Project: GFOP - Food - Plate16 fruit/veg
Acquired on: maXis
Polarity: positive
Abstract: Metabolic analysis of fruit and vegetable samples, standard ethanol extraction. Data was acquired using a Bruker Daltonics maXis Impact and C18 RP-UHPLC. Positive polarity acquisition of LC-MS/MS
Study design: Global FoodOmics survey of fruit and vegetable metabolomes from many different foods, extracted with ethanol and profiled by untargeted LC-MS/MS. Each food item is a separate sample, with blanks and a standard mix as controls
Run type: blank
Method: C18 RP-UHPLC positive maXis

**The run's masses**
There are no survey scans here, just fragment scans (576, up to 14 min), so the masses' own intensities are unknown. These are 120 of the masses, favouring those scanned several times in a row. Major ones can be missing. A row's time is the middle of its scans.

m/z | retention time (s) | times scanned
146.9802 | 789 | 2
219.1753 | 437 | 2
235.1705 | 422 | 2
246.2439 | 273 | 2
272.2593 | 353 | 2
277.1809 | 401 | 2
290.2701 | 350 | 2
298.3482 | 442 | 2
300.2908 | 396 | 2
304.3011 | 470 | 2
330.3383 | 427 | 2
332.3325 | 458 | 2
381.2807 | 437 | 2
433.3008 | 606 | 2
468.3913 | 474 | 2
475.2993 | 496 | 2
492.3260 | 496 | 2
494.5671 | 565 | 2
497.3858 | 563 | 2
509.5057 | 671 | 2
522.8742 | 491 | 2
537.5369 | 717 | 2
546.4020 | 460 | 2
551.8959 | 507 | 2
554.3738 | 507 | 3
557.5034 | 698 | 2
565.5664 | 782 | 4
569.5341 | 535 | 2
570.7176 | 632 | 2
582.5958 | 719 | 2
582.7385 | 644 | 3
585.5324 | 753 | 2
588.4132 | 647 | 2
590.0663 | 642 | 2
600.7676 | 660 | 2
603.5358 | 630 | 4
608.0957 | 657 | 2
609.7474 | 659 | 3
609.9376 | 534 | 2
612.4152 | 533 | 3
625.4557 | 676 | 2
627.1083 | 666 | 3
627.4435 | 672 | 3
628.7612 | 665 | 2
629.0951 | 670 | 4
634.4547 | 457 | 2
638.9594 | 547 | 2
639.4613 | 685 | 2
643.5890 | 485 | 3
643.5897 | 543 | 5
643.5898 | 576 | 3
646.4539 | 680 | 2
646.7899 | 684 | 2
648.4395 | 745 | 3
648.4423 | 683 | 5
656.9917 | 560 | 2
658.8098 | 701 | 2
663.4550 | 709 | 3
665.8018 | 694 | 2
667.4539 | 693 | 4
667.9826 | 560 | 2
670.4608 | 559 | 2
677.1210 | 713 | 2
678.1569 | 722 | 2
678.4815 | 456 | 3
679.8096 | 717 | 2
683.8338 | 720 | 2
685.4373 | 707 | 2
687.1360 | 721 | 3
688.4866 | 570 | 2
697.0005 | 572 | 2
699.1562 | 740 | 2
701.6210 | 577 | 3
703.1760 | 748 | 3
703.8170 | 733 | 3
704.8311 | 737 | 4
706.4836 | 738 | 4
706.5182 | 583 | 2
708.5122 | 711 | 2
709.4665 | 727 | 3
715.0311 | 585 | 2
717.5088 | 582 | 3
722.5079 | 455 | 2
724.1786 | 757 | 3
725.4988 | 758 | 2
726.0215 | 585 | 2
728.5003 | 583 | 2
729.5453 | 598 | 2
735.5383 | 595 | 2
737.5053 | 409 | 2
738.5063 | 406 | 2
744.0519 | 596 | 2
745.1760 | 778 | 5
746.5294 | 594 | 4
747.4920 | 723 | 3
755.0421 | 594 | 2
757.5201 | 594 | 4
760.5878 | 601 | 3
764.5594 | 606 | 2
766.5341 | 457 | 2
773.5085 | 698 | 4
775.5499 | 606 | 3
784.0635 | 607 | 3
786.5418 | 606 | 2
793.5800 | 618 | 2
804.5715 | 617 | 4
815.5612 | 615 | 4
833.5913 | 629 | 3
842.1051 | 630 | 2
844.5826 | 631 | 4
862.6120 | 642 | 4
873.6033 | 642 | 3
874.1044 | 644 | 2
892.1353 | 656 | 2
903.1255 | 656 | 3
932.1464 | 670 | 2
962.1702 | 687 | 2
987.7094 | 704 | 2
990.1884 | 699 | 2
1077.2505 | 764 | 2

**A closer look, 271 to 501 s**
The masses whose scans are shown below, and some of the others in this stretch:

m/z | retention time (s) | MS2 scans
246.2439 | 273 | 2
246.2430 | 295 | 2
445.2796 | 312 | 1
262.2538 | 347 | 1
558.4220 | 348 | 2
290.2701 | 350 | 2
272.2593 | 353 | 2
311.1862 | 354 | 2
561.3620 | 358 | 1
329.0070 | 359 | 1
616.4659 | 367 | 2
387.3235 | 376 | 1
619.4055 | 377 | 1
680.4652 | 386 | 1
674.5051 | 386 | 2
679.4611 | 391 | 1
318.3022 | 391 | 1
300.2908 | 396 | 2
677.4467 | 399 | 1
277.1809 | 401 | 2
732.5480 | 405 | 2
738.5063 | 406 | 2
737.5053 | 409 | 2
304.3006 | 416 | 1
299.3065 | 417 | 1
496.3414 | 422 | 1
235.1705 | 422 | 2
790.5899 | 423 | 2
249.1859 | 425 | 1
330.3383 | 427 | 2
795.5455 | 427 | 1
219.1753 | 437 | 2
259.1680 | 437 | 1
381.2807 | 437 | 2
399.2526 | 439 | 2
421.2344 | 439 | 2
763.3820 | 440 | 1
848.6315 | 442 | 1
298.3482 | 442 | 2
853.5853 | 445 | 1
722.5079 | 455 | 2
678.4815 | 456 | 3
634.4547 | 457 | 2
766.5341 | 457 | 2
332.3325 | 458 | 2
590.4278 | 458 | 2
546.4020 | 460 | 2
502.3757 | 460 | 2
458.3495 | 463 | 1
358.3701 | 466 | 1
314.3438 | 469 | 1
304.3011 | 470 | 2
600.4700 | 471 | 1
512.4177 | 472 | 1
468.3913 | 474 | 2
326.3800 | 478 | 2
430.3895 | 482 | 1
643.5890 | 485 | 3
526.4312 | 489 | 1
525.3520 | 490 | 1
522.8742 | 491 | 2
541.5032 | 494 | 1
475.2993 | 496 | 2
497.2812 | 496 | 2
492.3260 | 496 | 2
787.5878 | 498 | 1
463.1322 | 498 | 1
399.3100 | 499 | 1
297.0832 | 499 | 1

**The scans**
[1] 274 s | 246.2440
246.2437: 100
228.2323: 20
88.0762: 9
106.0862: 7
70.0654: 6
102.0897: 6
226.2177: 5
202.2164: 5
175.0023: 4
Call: Ion formula C14H32NO2+; adduct and structure open. (p = 1.00). Likely class: Fatty Acyls.
Fragment ions:
- 246.2437 = C14H32NO2+ precursor
- 228.2323 = C14H30NO+ loss of H2O
- 202.2164 = C12H28NO+ loss of C2H4O

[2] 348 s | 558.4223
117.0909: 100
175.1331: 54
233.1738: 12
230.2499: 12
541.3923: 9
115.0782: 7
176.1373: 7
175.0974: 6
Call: [M+NH4]+ of C27H56O10; best candidate, uncertain: PPG (9), CC(O)COC(C)COC(C)COC(C)COC(C)COC(C)COC(C)COC(C)COC(C)CO. (p = 0.66). Likely class: Organooxygen compounds.
Structure candidates for C27H56O10 [M+NH4]+, most likely first:
- PPG (9), CC(O)COC(C)COC(C)COC(C)COC(C)COC(C)COC(C)COC(C)COC(C)CO (0.66)
- other (0.34)
Fragment ions:
- 541.3923 = C27H57O10+ loss of NH3
- 233.1738 = C12H25O4+
- 117.0909 = C6H13O2+

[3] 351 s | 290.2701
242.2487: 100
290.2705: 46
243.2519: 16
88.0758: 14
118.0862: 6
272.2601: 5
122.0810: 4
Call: C16H36NO3+; most likely C16H35NO3 as [M+H]+. No structure assigned. (p = 0.81). Likely class: Organonitrogen compounds.
Structure candidates for C16H35NO3 [M+H]+, most likely first:
- N,N-bis(2-hydroxyethyl)dodecan-1-amine oxide, CCCCCCCCCCCC[N+]([O-])(CCO)CCO (0.46)
- other (0.54)
Fragment ions:
- 290.2705 = C16H36NO3+ precursor
- 242.2487 = C15H32NO+ loss of CH4O2
- 118.0862 = C5H12NO2+ loss of C11H24O
- 88.0758 = C4H10NO+

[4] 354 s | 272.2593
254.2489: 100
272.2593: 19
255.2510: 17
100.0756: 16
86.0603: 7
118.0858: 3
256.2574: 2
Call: C16H34NO2+; most likely C16H33NO2 as [M+H]+. No structure assigned. (p = 0.81).
Structure candidates for C16H33NO2 [M+H]+, most likely first:
- CCCCCCCCCCCCN1CCOC(O)C1 (in silico) (0.11)
- other (0.89)
Fragment ions:
- 272.2593 = C16H34NO2+ precursor
- 254.2489 = C16H32NO+ loss of H2O
- 100.0756 = C5H10NO+ loss of C11H24O
- 86.0603 = C4H8NO+ loss of C12H26O

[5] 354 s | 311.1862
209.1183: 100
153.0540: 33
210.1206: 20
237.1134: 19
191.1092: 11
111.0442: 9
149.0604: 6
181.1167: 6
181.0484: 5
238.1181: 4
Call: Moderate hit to pranolium, CC(C)[N+](C)(C)CC(O)COc1cccc2ccccc12; C18H26NO2 as [M+Na]+. The formula is firmer than the structure. Compound class: Naphthalenes.
Fragment ions:
- 237.1134 = C14H16NNaO+•
- 209.1183 = C13H16NNa+•
- 153.0540 = C9H8NNa+•
- 111.0442 = C6H7O2+

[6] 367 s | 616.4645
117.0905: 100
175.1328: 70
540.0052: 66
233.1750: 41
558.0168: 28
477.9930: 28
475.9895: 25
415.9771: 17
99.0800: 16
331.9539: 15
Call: [M+NH4]+ of C30H62O11; best candidate, uncertain: PPG (10), CC(O)COC(C)COC(C)COC(C)COC(C)COC(C)COC(C)COC(C)COC(C)COC(C)CO. (p = 0.52). Likely class: Organooxygen compounds.
Structure candidates for C30H62O11 [M+NH4]+, most likely first:
- PPG (10), CC(O)COC(C)COC(C)COC(C)COC(C)COC(C)COC(C)COC(C)COC(C)COC(C)CO (0.52)
- CC(O)COC(C)COC(C)COC(C)COC(C)COCC(C)OCC(C)OCC(C)OCC(C)OCC(C)O (0.03)
- other (0.45)
Fragment ions:
- 233.1750 = C12H25O4+
- 117.0905 = C6H13O2+
- 99.0800 = C6H11O+

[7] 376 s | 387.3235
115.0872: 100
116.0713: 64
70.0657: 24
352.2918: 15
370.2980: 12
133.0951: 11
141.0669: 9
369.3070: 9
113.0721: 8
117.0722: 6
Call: [M+H]+ of C21H42N2O4; a weak lead is 3-hydroxyhexadecanoyl ornithine, CCCCCCCCCCCCCC(O)CC(=O)NC(CCCN)C(=O)O or something close to it. (p = 0.59). Likely class: Carboxylic acids and derivatives.
Fragment ions:
- 116.0713 = C5H10NO2+
- 115.0872 = C5H11N2O+
- 70.0657 = C4H8N+

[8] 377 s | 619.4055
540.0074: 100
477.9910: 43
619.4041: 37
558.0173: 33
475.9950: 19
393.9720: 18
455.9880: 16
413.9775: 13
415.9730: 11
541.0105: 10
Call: Tentative composition C30H60NaO11+. Some main peaks are unassigned, so the spectrum may be mixed.

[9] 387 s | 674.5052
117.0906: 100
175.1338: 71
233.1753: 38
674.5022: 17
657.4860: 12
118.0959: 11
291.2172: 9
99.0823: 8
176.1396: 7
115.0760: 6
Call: [M+NH4]+ of C33H68O12; best candidate, uncertain: PPG (11), CC(O)COC(C)COC(C)COC(C)COC(C)COC(C)COC(C)COC(C)COC(C)COC(C)COC(C)CO. (p = 0.69).
Structure candidates for C33H68O12 [M+NH4]+, most likely first:
- PPG (11), CC(O)COC(C)COC(C)COC(C)COC(C)COC(C)COC(C)COC(C)COC(C)COC(C)COC(C)CO (0.69)
- other (0.31)
Fragment ions:
- 674.5022 = C33H72NO12+ precursor
- 291.2172 = C15H31O5+
- 233.1753 = C12H25O4+
- 117.0906 = C6H13O2+
- 115.0760 = C6H11O2+

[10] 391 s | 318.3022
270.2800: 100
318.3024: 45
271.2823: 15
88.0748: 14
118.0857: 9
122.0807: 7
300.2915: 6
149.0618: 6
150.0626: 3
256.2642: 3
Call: Ion formula C18H40NO3+; adduct and structure open. (p = 0.99).
Structure candidates for C18H39NO3 [M+H]+, most likely first:
- N,N-bis(2-hydroxyethyl)tetradecan-1-amine oxide, CCCCCCCCCCCCCC[N+]([O-])(CCO)CCO (0.27)
- other (0.73)
Fragment ions:
- 318.3024 = C18H40NO3+ precursor
- 270.2800 = C17H36NO+ loss of CH4O2
- 122.0807 = C4H12NO3+ loss of C14H28
- 118.0857 = C5H12NO2+
- 88.0748 = C4H10NO+

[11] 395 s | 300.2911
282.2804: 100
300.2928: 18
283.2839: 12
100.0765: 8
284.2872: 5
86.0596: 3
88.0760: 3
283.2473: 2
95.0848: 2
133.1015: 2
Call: Tentatively the lipid SPB 18:1;O2 (C18H37NO2, [M+H]+). (p = 0.58).
Fragment ions:
- 300.2928 = C18H38NO2+ precursor
- 282.2804 = C18H36NO+ loss of H2O
- 100.0765 = C5H10NO+

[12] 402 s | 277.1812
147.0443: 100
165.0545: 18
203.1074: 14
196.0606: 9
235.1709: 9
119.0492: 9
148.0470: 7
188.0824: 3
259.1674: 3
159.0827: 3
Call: C17H25O3+; most likely C17H24O3 as [M+H]+. No structure assigned. (p = 0.98). Likely class: Cinnamic acids and derivatives.
Structure candidates for C17H24O3 [M+H]+, most likely first:
- 3,5-Di-tert-butyl-4-hydroxycinnamic acid, (E)-, CC(C)(C)c1cc(C=CC(=O)O)cc(C(C)(C)C)c1O (0.48)
- butyl 3-(4-butoxyphenyl)prop-2-enoate, CCCCOC(=O)C=Cc1ccc(OCCCC)cc1 (0.06)
- other (0.46)
Fragment ions:
- 203.1074 = C13H15O2+ loss of C4H10O
- 165.0545 = C9H9O3+ loss of C8H16
- 147.0443 = C9H7O2+ loss of C8H18O
- 119.0492 = C8H7O+ loss of C9H18O2

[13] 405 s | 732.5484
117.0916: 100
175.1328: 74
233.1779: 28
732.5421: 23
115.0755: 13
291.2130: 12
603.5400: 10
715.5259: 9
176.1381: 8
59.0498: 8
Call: Tentative composition C36H78NO13+. (p = 0.78). Likely class: Organooxygen compounds. A better scan would help confirm this.
Fragment ions:
- 732.5421 = C36H78NO13+ precursor
- 233.1779 = C15H23NO+•
- 117.0916 = C6H13O2+
- 115.0755 = C6H11O2+
- 59.0498 = C3H7O+

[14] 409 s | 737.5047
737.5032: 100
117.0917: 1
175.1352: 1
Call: [M+Na]+ of C36H74O13; best candidate, uncertain: PPG (12), CC(O)COC(C)COC(C)COC(C)COC(C)COC(C)COC(C)COC(C)COC(C)COC(C)COC(C)COC(C)CO. (p = 0.50). Likely class: Organooxygen compounds. Another ion of the same compound would help confirm this.
Fragment ions:
- 737.5032 = C36H74NaO13+ precursor
- 117.0917 = C6H13O2+

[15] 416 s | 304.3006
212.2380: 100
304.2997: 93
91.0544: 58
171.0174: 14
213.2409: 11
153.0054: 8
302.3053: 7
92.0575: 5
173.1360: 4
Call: Benzododecinium, CCCCCCCCCCCC[N+](C)(C)Cc1ccccc1 or a close isomer (C21H38N, [M]+). (p = 0.95). Likely class: Benzene and substituted derivatives.
Fragment ions:
- 304.2997 = C21H38N+ precursor
- 212.2380 = C14H30N+ loss of C7H8
- 91.0544 = C7H7+

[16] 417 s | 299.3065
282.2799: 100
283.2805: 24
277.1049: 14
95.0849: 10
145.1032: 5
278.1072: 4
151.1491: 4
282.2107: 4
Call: Losses from the precursor: NH3 to 282.2799. Formula candidates: C18H39N2O+ 0.88. The first would be C18H38N2O as [M+H]+. Under C18H39N2O+: assigned ions: 282.2799 C18H36NO+, 95.0849 C7H11+.

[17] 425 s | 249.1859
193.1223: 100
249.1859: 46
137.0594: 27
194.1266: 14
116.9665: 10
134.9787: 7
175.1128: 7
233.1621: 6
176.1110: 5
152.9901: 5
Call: Losses from the precursor: C4H8 to 193.1223. Formula candidates: C16H25O2+ 0.25.

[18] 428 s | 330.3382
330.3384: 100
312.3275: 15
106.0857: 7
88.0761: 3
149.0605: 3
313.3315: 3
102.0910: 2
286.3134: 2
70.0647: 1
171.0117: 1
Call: Ion formula C20H44NO2+; adduct and structure open. A better scan would help confirm this. (p = 0.92).
Structure candidates for C20H40O2 [M+NH4]+, most likely first:
- eicosanoate, CCCCCCCCCCCCCCCCCCCC(=O)O (0.28)
- other (0.72)
Fragment ions:
- 330.3384 = C20H44NO2+ precursor
- 312.3275 = C20H42NO+ loss of H2O
- 106.0857 = C4H12NO2+
- 102.0910 = C5H12NO+
- 88.0761 = C4H10NO+
- 70.0647 = C4H8N+

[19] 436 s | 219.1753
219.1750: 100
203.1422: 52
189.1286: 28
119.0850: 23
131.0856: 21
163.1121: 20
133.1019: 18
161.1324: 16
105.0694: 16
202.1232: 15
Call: Ion formula C15H23O+; adduct and structure open. (p = 1.00).
Fragment ions:
- 219.1750 = C15H23O+ precursor
- 203.1422 = C14H19O+ loss of CH4
- 163.1121 = C11H15O+ loss of C4H8
- 161.1324 = C12H17+ loss of C3H6O
- 133.1019 = C10H13+ loss of C5H10O
- 131.0856 = C10H11+ loss of C5H12O
- 119.0850 = C9H11+ loss of C6H12O
- 105.0694 = C8H9+ loss of C7H14O

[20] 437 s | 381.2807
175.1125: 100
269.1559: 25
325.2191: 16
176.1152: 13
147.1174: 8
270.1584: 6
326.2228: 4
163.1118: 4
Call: Losses from the precursor: C4H8 to 325.2191. Small ions: 147.1174 C11H15+. Formula candidates: C26H37O2+ 0.24.

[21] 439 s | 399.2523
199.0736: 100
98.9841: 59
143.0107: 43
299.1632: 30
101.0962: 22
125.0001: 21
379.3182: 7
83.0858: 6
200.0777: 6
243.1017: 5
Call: [M+H]+ of C18H39O7P. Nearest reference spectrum Tri(butoxyethyl)phosphate, C(COP(=O)(OCCOCCCC)OCCOCCCC)OCCCC; the fit is partial, so an isomer is as likely. (Organic acids and derivatives / Organic phosphoric acids and derivatives).
Fragment ions:
- 299.1632 = C12H28O6P+ loss of C6H12O
- 199.0736 = C6H16O5P+
- 143.0107 = C2H8O5P+
- 125.0001 = C2H6O4P+
- 101.0962 = C6H13O+
- 98.9841 = H4O4P+
- 83.0858 = C6H11+

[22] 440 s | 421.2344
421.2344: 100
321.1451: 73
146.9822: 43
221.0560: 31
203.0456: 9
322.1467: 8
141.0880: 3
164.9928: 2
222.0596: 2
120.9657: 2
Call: Comes out with scan 21, and the two masses fit one molecule, C18H39O7P, as [M+H]+ there and [M+Na]+ here. So this ion is probably C18H39NaO7P+.
Fragment ions:
- 421.2344 = C18H39NaO7P+ precursor
- 321.1451 = C12H27NaO6P+ loss of C6H12O
- 146.9822 = C2H5NaO4P+
- 141.0880 = C6H14NaO2+

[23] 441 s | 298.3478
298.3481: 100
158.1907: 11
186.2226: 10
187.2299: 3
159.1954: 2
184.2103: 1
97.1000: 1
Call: Ion formula C20H44N+; adduct and structure open.

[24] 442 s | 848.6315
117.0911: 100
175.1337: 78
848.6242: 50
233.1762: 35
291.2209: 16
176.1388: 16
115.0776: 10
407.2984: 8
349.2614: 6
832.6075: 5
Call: Ion formula C42H90NO15+; adduct and structure open. (p = 0.96). Likely class: Organooxygen compounds.
Fragment ions:
- 848.6242 = C42H90NO15+ precursor
- 407.2984 = C21H43O7+
- 233.1762 = C15H23NO+•
- 117.0911 = C6H13O2+

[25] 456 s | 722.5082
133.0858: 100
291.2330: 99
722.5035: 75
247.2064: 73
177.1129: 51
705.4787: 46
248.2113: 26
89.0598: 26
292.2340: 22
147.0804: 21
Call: [M+NH4]+ of C37H68O12; a weak lead is CCCCCCCCCc1ccc(OCCOCCOCCOCCOCCOCCOCCOCCOCCOCCOCCO)cc1 or something close to it. (p = 0.52).
Structure candidates for C37H68O12 [M+NH4]+, most likely first:
- CCCCCCCCCc1ccc(OCCOCCOCCOCCOCCOCCOCCOCCOCCOCCOCCO)cc1 (0.39)
- CCCCCCC(C)(C)c1ccc(OCCOCCOCCOCCOCCOCCOCCOCCOCCOCCOCCO)cc1 (0.05)
- CCC(C)CCC(CC)c1ccc(OCCOCCOCCOCCOCCOCCOCCOCCOCCOCCOCCO)cc1 (0.05)
- CCCCCC(C)(CC)c1ccc(OCCOCCOCCOCCOCCOCCOCCOCCOCCOCCOCCO)cc1 (0.04)
- other (0.47)
Fragment ions:
- 722.5035 = C37H72NO12+ precursor
- 705.4787 = C37H69O12+ loss of NH3
- 291.2330 = C19H31O2+
- 247.2064 = C17H27O+
- 177.1129 = C8H17O4+
- 147.0804 = C10H11O+
- 133.0858 = C6H13O3+
- 89.0598 = C4H9O2+

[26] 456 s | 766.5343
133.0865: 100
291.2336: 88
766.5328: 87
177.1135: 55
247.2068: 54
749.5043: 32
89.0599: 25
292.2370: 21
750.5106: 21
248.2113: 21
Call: Tentative composition C39H76NO13+. (p = 0.59).
Structure candidates for C39H72O13 [M+NH4]+, most likely first:
- CCCCCCCCCc1ccc(OCCOCCOCCOCCOCCOCCOCCOCCOCCOCCOCCOCCO)cc1 (0.48)
- other (0.52)
Fragment ions:
- 766.5328 = C39H76NO13+ precursor
- 749.5043 = C39H73O13+ loss of NH3
- 247.2068 = C17H27O+
- 133.0865 = C6H13O3+
- 89.0599 = C4H9O2+

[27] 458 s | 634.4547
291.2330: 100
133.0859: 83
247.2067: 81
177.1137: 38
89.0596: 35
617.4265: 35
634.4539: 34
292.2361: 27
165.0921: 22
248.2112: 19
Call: [M+NH4]+ of C33H60O10. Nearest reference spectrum Nonoxynol-9, CCCCCCCCCc1ccc(OCCOCCOCCOCCOCCOCCOCCOCCOCCO)cc1; the fit is partial, so an isomer is as likely. Compound class: Phenol ethers.
Fragment ions:
- 634.4539 = C33H64NO10+ precursor
- 617.4265 = C33H61O10+ loss of NH3
- 291.2330 = C19H31O2+
- 247.2067 = C17H27O+
- 133.0859 = C6H13O3+
- 89.0596 = C4H9O2+

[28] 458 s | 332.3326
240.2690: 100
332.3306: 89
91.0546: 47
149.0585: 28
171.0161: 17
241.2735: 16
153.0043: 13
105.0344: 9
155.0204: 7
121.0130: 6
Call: Ion formula C23H42N+; adduct and structure open. (p = 1.00). Likely class: Benzene and substituted derivatives.
Fragment ions:
- 332.3306 = C23H42N+ precursor
- 240.2690 = C16H34N+ loss of C7H8
- 91.0546 = C7H7+

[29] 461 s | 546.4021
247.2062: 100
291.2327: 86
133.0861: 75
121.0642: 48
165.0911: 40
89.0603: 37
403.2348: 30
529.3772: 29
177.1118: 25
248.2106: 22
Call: [M+NH4]+ of C29H52O8; a weak lead is CCCCCCCCCc1ccc(OCCOCCOCCOCCOCCOCCOCCO)cc1 or something close to it. (p = 0.52). Likely class: Benzene and substituted derivatives.
Structure candidates for C29H52O8 [M+NH4]+, most likely first:
- CCCCCCCCCc1ccc(OCCOCCOCCOCCOCCOCCOCCO)cc1 (0.22)
- CCCCCCC(C)(C)c1ccc(OCCOCCOCCOCCOCCOCCOCCO)cc1 (0.18)
- other (0.60)
Fragment ions:
- 291.2327 = C19H31O2+
- 247.2062 = C17H27O+
- 165.0911 = C10H13O2+
- 121.0642 = C8H9O+

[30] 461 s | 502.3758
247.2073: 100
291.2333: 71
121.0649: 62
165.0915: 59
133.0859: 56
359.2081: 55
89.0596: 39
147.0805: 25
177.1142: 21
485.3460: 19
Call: Ion formula C27H52NO7+; adduct and structure open. (p = 1.00). Likely class: Benzene and substituted derivatives.
Fragment ions:
- 485.3460 = C27H49O7+ loss of NH3
- 359.2081 = C18H31O7+ loss of C9H21N
- 165.0915 = C10H13O2+
- 147.0805 = C10H11O+
- 121.0649 = C8H9O+

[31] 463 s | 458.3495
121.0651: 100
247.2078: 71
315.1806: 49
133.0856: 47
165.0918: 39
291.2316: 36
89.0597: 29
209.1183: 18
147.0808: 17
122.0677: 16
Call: Small ions: 121.0651 C8H9O+, 89.0597 C4H9O2+.

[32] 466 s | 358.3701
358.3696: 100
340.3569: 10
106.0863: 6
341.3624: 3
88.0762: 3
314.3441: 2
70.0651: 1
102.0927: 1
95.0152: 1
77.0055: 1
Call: Formula candidates: C22H48NO2+ 0.73. The first would be C22H47NO2 as [M+H]+. Under C22H48NO2+: fragments: 340.3569 C22H46NO+, 106.0863 C4H12NO2+, 88.0762 C4H10NO+, 70.0651 C4H8N+.

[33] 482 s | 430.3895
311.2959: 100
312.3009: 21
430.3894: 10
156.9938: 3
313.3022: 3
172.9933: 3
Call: [M]+ of C25H52NO4; a weak lead is bis(2-hydroxyethyl)-methyl-(2-octadecanoyloxyethyl)azanium, CCCCCCCCCCCCCCCCCC(=O)OCC[N+](C)(CCO)CCO or something close to it. (p = 0.62).
Fragment ions:
- 430.3894 = C25H52NO4+ precursor
- 311.2959 = C20H39O2+ loss of C5H13NO2

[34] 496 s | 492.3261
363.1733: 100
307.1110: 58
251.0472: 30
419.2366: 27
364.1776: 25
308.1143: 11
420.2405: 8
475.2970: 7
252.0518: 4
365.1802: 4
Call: [M+NH4]+ of C28H43O4P; best candidate, uncertain: bis(2,4-ditert-butylphenyl) hydrogen phosphate, CC(C)(C)c1ccc(OP(=O)(O)Oc2ccc(C(C)(C)C)cc2C(C)(C)C)c(C(C)(C)C)c1. (p = 0.64). Likely class: Organic phosphoric acids and derivatives.
Structure candidates for C28H43O4P [M+NH4]+, most likely first:
- bis(2,4-ditert-butylphenyl) hydrogen phosphate, CC(C)(C)c1ccc(OP(=O)(O)Oc2ccc(C(C)(C)C)cc2C(C)(C)C)c(C(C)(C)C)c1 (0.64)
- bis(2,6-ditert-butylphenyl) hydrogen phosphate, CC(C)(C)c1cccc(C(C)(C)C)c1OP(=O)(O)Oc1c(C(C)(C)C)cccc1C(C)(C)C (0.04)
- bis(3,5-ditert-butylphenyl) hydrogen phosphate, CC(C)(C)c1cc(OP(=O)(O)Oc2cc(C(C)(C)C)cc(C(C)(C)C)c2)cc(C(C)(C)C)c1 (0.03)
- other (0.29)
Fragment ions:
- 475.2970 = C28H44O4P+ loss of NH3
- 419.2366 = C24H36O4P+ loss of C4H11N
- 363.1733 = C20H28O4P+ loss of C8H19N
- 251.0472 = C12H12O4P+

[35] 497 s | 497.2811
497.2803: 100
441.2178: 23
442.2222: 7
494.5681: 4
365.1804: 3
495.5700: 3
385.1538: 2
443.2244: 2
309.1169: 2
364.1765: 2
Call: Elutes with scan 34, and together they fit one molecule, C28H43O4P, as [M+NH4]+ there and [M+Na]+ here. [M+Na]+ of C28H43O4P; best candidate, uncertain: bis(2,4-ditert-butylphenyl) hydrogen phosphate, CC(C)(C)c1ccc(OP(=O)(O)Oc2ccc(C(C)(C)C)cc2C(C)(C)C)c(C(C)(C)C)c1. Another ion of the same compound would help confirm this. (p = 0.54).
Fragment ions:
- 497.2803 = C28H43NaO4P+ precursor
- 441.2178 = C24H35NaO4P+ loss of C4H8
- 385.1538 = C20H27NaO4P+ loss of C8H16

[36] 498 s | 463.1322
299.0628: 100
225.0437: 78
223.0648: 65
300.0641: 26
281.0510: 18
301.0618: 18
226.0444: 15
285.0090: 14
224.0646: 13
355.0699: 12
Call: Unknown.

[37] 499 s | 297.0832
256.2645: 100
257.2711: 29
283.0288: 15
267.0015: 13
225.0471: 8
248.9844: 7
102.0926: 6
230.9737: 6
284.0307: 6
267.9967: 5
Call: Likely metal adduct ion. (p = 0.76)

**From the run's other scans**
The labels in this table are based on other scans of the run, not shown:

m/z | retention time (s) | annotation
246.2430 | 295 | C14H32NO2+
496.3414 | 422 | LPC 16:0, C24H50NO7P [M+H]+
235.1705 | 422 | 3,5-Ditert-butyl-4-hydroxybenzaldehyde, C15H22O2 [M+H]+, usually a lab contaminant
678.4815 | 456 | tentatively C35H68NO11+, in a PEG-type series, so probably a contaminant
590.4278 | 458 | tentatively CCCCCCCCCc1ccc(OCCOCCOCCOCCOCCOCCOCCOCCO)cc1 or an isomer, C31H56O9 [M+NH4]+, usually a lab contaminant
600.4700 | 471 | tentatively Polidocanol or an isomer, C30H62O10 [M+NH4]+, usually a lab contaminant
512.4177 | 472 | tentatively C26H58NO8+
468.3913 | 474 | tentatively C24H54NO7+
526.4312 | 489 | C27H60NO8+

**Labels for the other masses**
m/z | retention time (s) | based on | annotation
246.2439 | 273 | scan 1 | C14H32NO2+
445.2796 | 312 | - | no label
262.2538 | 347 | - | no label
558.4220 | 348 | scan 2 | tentatively PPG (9), C27H56O10 [M+NH4]+, usually a lab contaminant
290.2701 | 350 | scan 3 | probably C16H35NO3 [M+H]+
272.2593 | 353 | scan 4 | probably C16H33NO2 [M+H]+
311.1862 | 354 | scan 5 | tentatively pranolium or an isomer, C18H26NO2 [M+Na]+
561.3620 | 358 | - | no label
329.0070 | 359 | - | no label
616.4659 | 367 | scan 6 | tentatively PPG (10), C30H62O11 [M+NH4]+, usually a lab contaminant
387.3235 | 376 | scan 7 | tentatively 3-hydroxyhexadecanoyl ornithine or an isomer, C21H42N2O4 [M+H]+
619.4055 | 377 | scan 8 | tentatively C30H60NaO11+ (the spectrum may be mixed)
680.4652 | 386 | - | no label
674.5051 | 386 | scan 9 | tentatively PPG (11), C33H68O12 [M+NH4]+, usually a lab contaminant
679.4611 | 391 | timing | probably [M+Na]+ of the molecule that gives 674.5051 (tentatively PPG (11)), usually a lab contaminant
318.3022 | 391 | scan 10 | C18H40NO3+
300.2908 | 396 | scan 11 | tentatively SPB 18:1;O2, C18H37NO2 [M+H]+
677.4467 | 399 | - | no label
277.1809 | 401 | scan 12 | probably C17H24O3 [M+H]+
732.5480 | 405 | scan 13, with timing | probably [M+NH4]+ of the molecule that gives 737.5053 (tentatively PPG (12)), usually a lab contaminant
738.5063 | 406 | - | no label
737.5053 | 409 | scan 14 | tentatively PPG (12), C36H74O13 [M+Na]+, usually a lab contaminant
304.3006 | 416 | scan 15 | Benzododecinium or an isomer, C21H38N [M]+, usually a lab contaminant
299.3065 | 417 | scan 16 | no label
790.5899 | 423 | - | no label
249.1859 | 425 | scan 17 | no label
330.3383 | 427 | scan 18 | probably C20H44NO2+
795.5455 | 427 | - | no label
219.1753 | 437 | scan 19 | C15H23O+
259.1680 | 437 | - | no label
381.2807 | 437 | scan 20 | no label
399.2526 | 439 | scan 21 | tentatively Tri(butoxyethyl)phosphate or an isomer, C18H39O7P [M+H]+, usually a lab contaminant
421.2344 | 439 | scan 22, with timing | probably [M+Na]+ of the molecule that gives 399.2526 (tentatively Tri(butoxyethyl)phosphate or an isomer), usually a lab contaminant
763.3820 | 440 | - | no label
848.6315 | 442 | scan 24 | C42H90NO15+
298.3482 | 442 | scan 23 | probably C20H44N+
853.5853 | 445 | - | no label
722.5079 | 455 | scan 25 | tentatively CCCCCCCCCc1ccc(OCCOCCOCCOCCOCCOCCOCCOCCOCCOCCOCCO)cc1 or an isomer, C37H68O12 [M+NH4]+, usually a lab contaminant
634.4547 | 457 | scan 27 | tentatively Nonoxynol-9 or an isomer, C33H60O10 [M+NH4]+, usually a lab contaminant
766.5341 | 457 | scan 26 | tentatively C39H76NO13+, in a PEG-type series, so probably a contaminant
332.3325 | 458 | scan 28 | C23H42N+
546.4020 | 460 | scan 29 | tentatively CCCCCCCCCc1ccc(OCCOCCOCCOCCOCCOCCOCCO)cc1 or an isomer, C29H52O8 [M+NH4]+, usually a lab contaminant
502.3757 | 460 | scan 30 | C27H52NO7+, in a PEG-type series, so probably a contaminant
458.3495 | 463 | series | likely an ethoxylated polymer, one of a series with steps of C2H4O
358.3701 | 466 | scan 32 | no label
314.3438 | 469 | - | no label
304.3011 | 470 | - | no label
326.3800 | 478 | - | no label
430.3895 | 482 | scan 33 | tentatively bis(2-hydroxyethyl)-methyl-(2-octadecanoyloxyethyl)azanium or an isomer, C25H52NO4 [M]+, usually a lab contaminant
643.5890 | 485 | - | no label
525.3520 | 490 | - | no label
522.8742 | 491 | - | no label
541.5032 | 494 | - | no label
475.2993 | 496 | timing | probably [M+H]+ of the molecule that gives 492.3260 (C28H43O4P), usually a lab contaminant
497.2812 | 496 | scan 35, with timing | probably [M+Na]+ of the molecule that gives 492.3260 (C28H43O4P), usually a lab contaminant
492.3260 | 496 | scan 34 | tentatively bis(2,4-ditert-butylphenyl) hydrogen phosphate, C28H43O4P [M+NH4]+, usually a lab contaminant
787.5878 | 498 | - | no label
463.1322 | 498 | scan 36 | no label
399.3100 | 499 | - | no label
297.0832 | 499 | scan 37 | probably a metal adduct ion

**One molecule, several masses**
- At 386 s, 2 masses probably come from one molecule, tentatively PPG (11) (C33H68O12), usually a lab contaminant: 674.5051 [M+NH4]+ and 679.4611 [M+Na]+.
- At 409 s, 2 masses probably come from one molecule, tentatively PPG (12) (C36H74O13), usually a lab contaminant: 737.5053 [M+Na]+ and 732.5480 [M+NH4]+.
- At 439 s, 2 masses probably come from one molecule, tentatively Tri(butoxyethyl)phosphate or an isomer (C18H39O7P), usually a lab contaminant: 399.2526 [M+H]+ and 421.2344 [M+Na]+.
- At 496 s, 3 masses probably come from one molecule, tentatively bis(2,4-ditert-butylphenyl) hydrogen phosphate (C28H43O4P), usually a lab contaminant: 492.3260 [M+NH4]+, 475.2993 [M+H]+ and 497.2812 [M+Na]+.